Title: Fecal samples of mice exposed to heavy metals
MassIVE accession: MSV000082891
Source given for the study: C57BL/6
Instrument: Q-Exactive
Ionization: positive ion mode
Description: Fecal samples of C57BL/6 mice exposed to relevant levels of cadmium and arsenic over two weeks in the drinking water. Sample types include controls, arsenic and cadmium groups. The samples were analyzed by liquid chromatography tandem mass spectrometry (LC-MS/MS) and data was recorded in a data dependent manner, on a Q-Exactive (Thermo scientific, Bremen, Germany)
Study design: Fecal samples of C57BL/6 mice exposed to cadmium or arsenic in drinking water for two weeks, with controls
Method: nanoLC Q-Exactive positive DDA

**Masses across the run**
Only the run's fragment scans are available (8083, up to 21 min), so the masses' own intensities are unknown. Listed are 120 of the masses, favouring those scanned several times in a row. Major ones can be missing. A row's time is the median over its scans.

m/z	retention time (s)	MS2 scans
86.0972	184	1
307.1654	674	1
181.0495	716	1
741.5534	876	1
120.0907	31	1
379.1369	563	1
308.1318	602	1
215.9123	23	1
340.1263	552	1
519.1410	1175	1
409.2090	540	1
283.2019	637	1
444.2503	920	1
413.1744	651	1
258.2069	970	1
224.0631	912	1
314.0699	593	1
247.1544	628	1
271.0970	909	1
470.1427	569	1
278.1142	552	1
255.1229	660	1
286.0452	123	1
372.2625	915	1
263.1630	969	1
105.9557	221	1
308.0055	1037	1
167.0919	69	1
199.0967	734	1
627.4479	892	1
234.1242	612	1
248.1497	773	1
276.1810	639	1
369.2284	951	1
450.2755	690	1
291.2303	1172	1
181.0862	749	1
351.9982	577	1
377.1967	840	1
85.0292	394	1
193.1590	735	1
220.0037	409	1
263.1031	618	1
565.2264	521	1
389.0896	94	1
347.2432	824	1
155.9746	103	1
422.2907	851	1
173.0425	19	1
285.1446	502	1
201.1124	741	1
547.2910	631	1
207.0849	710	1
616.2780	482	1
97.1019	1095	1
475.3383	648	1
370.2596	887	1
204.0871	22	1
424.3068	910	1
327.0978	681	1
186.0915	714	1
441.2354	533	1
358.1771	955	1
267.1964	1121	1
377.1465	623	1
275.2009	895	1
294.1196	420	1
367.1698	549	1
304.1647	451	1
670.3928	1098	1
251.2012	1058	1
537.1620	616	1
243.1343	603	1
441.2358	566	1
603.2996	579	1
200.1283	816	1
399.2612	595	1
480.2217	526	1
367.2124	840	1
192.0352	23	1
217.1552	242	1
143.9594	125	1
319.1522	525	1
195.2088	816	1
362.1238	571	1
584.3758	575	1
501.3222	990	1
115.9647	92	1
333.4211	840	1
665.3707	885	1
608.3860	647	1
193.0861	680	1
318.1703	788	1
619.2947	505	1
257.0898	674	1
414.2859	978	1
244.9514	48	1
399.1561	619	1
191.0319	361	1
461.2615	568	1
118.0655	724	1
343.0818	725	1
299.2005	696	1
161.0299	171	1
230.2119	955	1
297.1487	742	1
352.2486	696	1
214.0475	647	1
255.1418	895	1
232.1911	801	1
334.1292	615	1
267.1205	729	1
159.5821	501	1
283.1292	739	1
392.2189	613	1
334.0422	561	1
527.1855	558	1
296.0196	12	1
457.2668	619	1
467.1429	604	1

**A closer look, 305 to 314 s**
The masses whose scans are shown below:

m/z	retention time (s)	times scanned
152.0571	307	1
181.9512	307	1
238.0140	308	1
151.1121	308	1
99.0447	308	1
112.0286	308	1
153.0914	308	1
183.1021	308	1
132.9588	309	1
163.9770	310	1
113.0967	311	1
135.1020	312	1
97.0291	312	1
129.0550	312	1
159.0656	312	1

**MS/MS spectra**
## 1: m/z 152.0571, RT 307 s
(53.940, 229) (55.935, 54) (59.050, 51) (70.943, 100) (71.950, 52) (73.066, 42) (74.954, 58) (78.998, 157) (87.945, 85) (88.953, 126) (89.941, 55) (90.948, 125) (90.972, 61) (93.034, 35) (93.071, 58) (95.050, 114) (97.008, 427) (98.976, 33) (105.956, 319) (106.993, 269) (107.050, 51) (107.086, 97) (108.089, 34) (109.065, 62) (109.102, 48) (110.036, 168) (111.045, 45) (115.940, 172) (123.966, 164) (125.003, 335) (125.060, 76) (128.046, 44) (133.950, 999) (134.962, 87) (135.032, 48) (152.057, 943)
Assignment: Tentative composition C5H6N5O+. The call may need more than this one scan. Much of the strong signal is not assigned to this ion.

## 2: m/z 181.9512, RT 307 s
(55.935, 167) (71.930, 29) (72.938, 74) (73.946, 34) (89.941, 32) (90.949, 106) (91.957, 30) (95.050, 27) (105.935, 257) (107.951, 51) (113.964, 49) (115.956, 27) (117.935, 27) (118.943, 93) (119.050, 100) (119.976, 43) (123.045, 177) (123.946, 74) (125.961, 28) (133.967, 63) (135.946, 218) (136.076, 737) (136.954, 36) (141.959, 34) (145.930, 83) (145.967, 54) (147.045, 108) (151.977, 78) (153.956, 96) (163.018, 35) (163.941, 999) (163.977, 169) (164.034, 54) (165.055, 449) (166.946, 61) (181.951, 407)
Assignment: Reads as inorganic or metal-containing ion. (p = 0.80)

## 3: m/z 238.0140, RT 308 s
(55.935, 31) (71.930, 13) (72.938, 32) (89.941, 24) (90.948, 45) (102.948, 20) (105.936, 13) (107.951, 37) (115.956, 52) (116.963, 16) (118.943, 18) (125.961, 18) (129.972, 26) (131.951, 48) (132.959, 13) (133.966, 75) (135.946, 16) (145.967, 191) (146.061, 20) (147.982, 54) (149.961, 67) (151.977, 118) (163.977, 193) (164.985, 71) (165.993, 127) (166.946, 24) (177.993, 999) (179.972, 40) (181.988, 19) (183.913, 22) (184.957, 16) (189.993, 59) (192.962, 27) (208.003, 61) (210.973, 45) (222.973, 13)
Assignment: Reads as inorganic or metal-containing ion. (p = 0.80)

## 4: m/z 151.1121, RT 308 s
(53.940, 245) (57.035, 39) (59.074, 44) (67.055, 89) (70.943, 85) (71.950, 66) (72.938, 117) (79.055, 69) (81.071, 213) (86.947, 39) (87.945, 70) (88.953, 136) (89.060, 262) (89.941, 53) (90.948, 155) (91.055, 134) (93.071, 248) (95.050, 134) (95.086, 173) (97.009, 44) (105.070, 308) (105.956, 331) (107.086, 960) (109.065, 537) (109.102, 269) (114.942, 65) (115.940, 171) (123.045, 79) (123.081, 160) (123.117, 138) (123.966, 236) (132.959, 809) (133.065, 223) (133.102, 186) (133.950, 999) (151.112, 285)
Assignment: Ion formula C10H15O+; adduct and structure open.

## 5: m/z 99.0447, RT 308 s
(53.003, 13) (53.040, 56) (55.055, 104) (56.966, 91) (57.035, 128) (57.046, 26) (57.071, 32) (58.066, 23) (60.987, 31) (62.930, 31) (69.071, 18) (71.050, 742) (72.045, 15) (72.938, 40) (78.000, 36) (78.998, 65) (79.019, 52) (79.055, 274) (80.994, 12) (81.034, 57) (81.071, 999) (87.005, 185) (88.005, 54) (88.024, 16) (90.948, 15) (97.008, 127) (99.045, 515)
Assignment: Tentative composition C5H7O2+.

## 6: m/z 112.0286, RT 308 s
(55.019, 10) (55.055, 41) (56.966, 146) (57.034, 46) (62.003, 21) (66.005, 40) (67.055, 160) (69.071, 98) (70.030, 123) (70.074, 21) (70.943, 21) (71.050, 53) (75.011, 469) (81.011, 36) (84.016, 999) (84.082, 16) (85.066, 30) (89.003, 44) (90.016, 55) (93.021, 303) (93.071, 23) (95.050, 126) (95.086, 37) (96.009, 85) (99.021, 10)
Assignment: Fragments with one fitting formula: 96.009 C4H2NO2+, 70.030 C3H4NO+.

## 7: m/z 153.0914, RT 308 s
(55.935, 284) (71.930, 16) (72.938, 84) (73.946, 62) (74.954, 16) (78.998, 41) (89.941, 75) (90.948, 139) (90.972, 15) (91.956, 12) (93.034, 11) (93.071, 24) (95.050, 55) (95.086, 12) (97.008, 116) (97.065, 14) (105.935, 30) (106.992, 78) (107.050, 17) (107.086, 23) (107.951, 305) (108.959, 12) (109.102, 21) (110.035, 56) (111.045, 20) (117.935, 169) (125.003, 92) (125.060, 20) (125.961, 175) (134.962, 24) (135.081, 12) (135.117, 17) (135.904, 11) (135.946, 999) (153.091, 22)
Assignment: Ion formula C9H13O2+; adduct and structure open. This ion alone may not settle the call. Much of the strong signal is not assigned to this ion.

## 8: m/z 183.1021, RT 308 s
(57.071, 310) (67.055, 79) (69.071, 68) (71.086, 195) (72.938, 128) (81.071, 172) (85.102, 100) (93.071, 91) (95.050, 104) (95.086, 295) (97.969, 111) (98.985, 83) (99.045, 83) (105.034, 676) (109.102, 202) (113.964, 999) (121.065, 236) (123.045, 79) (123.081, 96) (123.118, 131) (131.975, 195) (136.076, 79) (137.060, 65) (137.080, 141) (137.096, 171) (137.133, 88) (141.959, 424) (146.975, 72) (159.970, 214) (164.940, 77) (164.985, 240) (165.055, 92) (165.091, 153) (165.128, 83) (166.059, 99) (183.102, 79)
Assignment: C10H15O3+; most likely C10H14O3 as [M+H]+. No structure assigned. (p = 0.81).
Peak formulas, by exact mass: 183.102 C10H15O3+ precursor | 165.091 C10H13O2+ (loss of H2O) | 137.096 C9H13O+ (loss of CH2O2) | 137.060 C8H9O2+ (loss of C2H6O) | 123.081 C8H11O+ (loss of C2H4O2) | 123.045 C7H7O2+ (loss of C3H8O) | 121.065 C8H9O+ (loss of C2H6O2) | 109.102 C8H13+ (loss of C2H2O3) | 105.034 C7H5O+ | 99.045 C5H7O2+ (loss of C5H8O) | 95.086 C7H11+ (loss of C3H4O3) | 95.050 C6H7O+ (loss of C4H8O2) | 93.071 C7H9+ (loss of C3H6O3) | 85.102 C6H13+ (loss of C4H2O3) | 81.071 C6H9+ (loss of C4H6O3) | 71.086 C5H11+ (loss of C5H4O3) | 69.071 C5H9+ (loss of C5H6O3) | 67.055 C5H7+ (loss of C5H8O3) | 57.071 C4H9+ (loss of C6H6O3)

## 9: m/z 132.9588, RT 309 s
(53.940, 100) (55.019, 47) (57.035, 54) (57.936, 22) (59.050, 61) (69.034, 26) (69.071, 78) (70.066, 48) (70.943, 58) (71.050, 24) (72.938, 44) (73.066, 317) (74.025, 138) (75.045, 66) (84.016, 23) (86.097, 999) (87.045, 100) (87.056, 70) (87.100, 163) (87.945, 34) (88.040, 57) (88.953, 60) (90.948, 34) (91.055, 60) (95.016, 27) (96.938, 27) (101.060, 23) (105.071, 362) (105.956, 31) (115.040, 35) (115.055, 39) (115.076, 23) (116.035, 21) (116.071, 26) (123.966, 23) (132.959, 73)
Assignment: Unknown.

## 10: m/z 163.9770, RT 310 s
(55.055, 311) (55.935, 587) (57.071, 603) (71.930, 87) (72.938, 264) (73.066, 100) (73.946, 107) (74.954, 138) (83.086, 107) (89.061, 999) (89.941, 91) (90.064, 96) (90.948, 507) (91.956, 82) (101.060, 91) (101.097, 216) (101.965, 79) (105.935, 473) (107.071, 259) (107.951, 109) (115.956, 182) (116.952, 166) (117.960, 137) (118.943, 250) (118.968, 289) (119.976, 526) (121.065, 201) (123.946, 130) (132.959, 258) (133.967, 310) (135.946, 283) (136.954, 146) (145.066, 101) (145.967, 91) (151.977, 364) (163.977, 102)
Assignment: Reads as inorganic or metal-containing ion. (p = 0.80)

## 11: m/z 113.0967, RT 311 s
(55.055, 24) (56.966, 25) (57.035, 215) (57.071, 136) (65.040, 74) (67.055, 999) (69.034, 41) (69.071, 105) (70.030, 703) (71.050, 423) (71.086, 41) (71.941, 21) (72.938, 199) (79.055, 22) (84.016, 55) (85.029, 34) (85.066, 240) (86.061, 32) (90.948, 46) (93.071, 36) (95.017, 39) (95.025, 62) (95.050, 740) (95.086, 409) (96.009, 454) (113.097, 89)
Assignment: C7H13O+; most likely C7H12O as [M+H]+. No structure assigned. (p = 0.80).
Peak formulas, by exact mass: 113.097 C7H13O+ precursor | 95.086 C7H11+ (loss of H2O) | 85.066 C5H9O+ (loss of C2H4) | 71.086 C5H11+ (loss of C2H2O) | 71.050 C4H7O+ (loss of C3H6) | 69.071 C5H9+ (loss of C2H4O) | 69.034 C4H5O+ (loss of C3H8) | 67.055 C5H7+ (loss of C2H6O) | 65.040 C5H5+ | 57.071 C4H9+ (loss of C3H4O) | 57.035 C3H5O+ (loss of C4H8)
Possible structures for C7H12O [M+H]+ (probability): 4-Heptenal, CCC=CCCC=O (0.18) | 2-methylcyclohexanone, CC1CCCCC1=O (0.11) | 1-Hepten-3-one, C=CC(=O)CCCC (0.08) | 1,6-Heptadien-4-ol, C=CCC(O)CC=C (0.07) | 3-methylhexa-1,5-dien-3-ol, C=CCC(C)(O)C=C (0.04) | none of these (0.52)

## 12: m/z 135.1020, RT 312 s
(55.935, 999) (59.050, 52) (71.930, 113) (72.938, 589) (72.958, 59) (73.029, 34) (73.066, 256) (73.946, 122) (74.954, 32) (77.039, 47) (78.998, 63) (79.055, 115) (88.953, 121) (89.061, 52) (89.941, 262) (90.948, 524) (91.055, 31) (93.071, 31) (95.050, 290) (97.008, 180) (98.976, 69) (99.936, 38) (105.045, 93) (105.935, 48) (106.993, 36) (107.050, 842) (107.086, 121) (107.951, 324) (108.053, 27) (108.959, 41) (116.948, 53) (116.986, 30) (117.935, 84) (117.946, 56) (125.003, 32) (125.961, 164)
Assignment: C6H15O3+; most likely C6H14O3 as [M+H]+. No structure assigned. Much of the strong signal is not assigned to this ion.

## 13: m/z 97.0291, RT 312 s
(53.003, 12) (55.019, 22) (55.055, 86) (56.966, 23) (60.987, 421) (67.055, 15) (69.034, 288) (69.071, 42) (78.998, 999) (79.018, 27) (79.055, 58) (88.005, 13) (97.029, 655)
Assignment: Tentative composition C5H5O2+. This ion alone may not settle the call.

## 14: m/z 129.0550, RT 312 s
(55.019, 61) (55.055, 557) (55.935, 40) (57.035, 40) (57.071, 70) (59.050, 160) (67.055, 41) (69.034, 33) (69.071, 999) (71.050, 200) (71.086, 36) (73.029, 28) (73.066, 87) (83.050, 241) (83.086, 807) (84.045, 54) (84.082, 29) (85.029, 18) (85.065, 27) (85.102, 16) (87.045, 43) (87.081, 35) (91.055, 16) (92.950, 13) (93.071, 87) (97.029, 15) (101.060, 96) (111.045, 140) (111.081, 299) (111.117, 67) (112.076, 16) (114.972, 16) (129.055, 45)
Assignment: C6H9O3+; most likely C6H8O3 as [M+H]+. No structure assigned. (p = 0.82).
Peak formulas, by exact mass: 129.055 C6H9O3+ precursor | 111.045 C6H7O2+ (loss of H2O) | 101.060 C5H9O2+ (loss of CO) | 87.045 C4H7O2+ (loss of C2H2O) | 83.050 C5H7O+ (loss of CH2O2) | 73.066 C4H9O+ (loss of C2O2) | 71.050 C4H7O+ (loss of C2H2O2) | 67.055 C5H7+ (loss of CH2O3) | 59.050 C3H7O+ (loss of C3H2O2) | 57.071 C4H9+ (loss of C2O3) | 57.035 C3H5O+ (loss of C3H4O2) | 55.055 C4H7+ (loss of C2H2O3) | 55.019 C3H3O+ (loss of C3H6O2)

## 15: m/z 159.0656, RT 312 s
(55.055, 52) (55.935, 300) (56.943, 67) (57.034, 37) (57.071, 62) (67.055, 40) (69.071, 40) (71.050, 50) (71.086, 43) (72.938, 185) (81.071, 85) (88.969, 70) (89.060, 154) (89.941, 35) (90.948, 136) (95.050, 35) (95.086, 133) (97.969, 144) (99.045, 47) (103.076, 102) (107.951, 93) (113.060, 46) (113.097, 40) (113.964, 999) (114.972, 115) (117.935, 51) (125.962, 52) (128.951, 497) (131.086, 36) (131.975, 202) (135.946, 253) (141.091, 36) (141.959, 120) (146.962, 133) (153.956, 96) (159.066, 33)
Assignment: C7H11O4+; most likely C7H10O4 as [M+H]+. No structure assigned. Much of the strong signal is not assigned to this ion.

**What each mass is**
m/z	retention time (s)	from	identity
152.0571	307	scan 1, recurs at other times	tentatively C5H6N5O+ (the spectrum may be mixed) (perhaps background, or a peak's tail)
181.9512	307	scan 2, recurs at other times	probably an inorganic or metal-containing ion (perhaps background, or a peak's tail)
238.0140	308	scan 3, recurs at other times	probably an inorganic or metal-containing ion (perhaps background, or a peak's tail)
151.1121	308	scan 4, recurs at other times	probably C10H15O+ (perhaps background, or a peak's tail)
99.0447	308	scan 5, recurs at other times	tentatively C5H7O2+ (perhaps background, or a peak's tail)
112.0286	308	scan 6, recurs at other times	not assigned (perhaps background, or a peak's tail)
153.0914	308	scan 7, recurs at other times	probably C9H13O2+ (the spectrum may be mixed) (perhaps background, or a peak's tail)
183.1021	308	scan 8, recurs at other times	probably C10H14O3 [M+H]+ (perhaps background, or a peak's tail)
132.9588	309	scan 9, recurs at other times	not assigned (perhaps background, or a peak's tail)
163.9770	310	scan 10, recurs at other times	probably an inorganic or metal-containing ion (perhaps background, or a peak's tail)
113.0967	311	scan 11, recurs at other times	probably C7H12O [M+H]+ (perhaps background, or a peak's tail)
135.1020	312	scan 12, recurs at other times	probably C6H14O3 [M+H]+ (the spectrum may be mixed) (perhaps background, or a peak's tail)
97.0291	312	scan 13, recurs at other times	tentatively C5H5O2+ (perhaps background, or a peak's tail)
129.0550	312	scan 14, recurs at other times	probably C6H8O3 [M+H]+ (perhaps background, or a peak's tail)
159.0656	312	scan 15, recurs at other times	probably C7H10O4 [M+H]+ (the spectrum may be mixed) (perhaps background, or a peak's tail)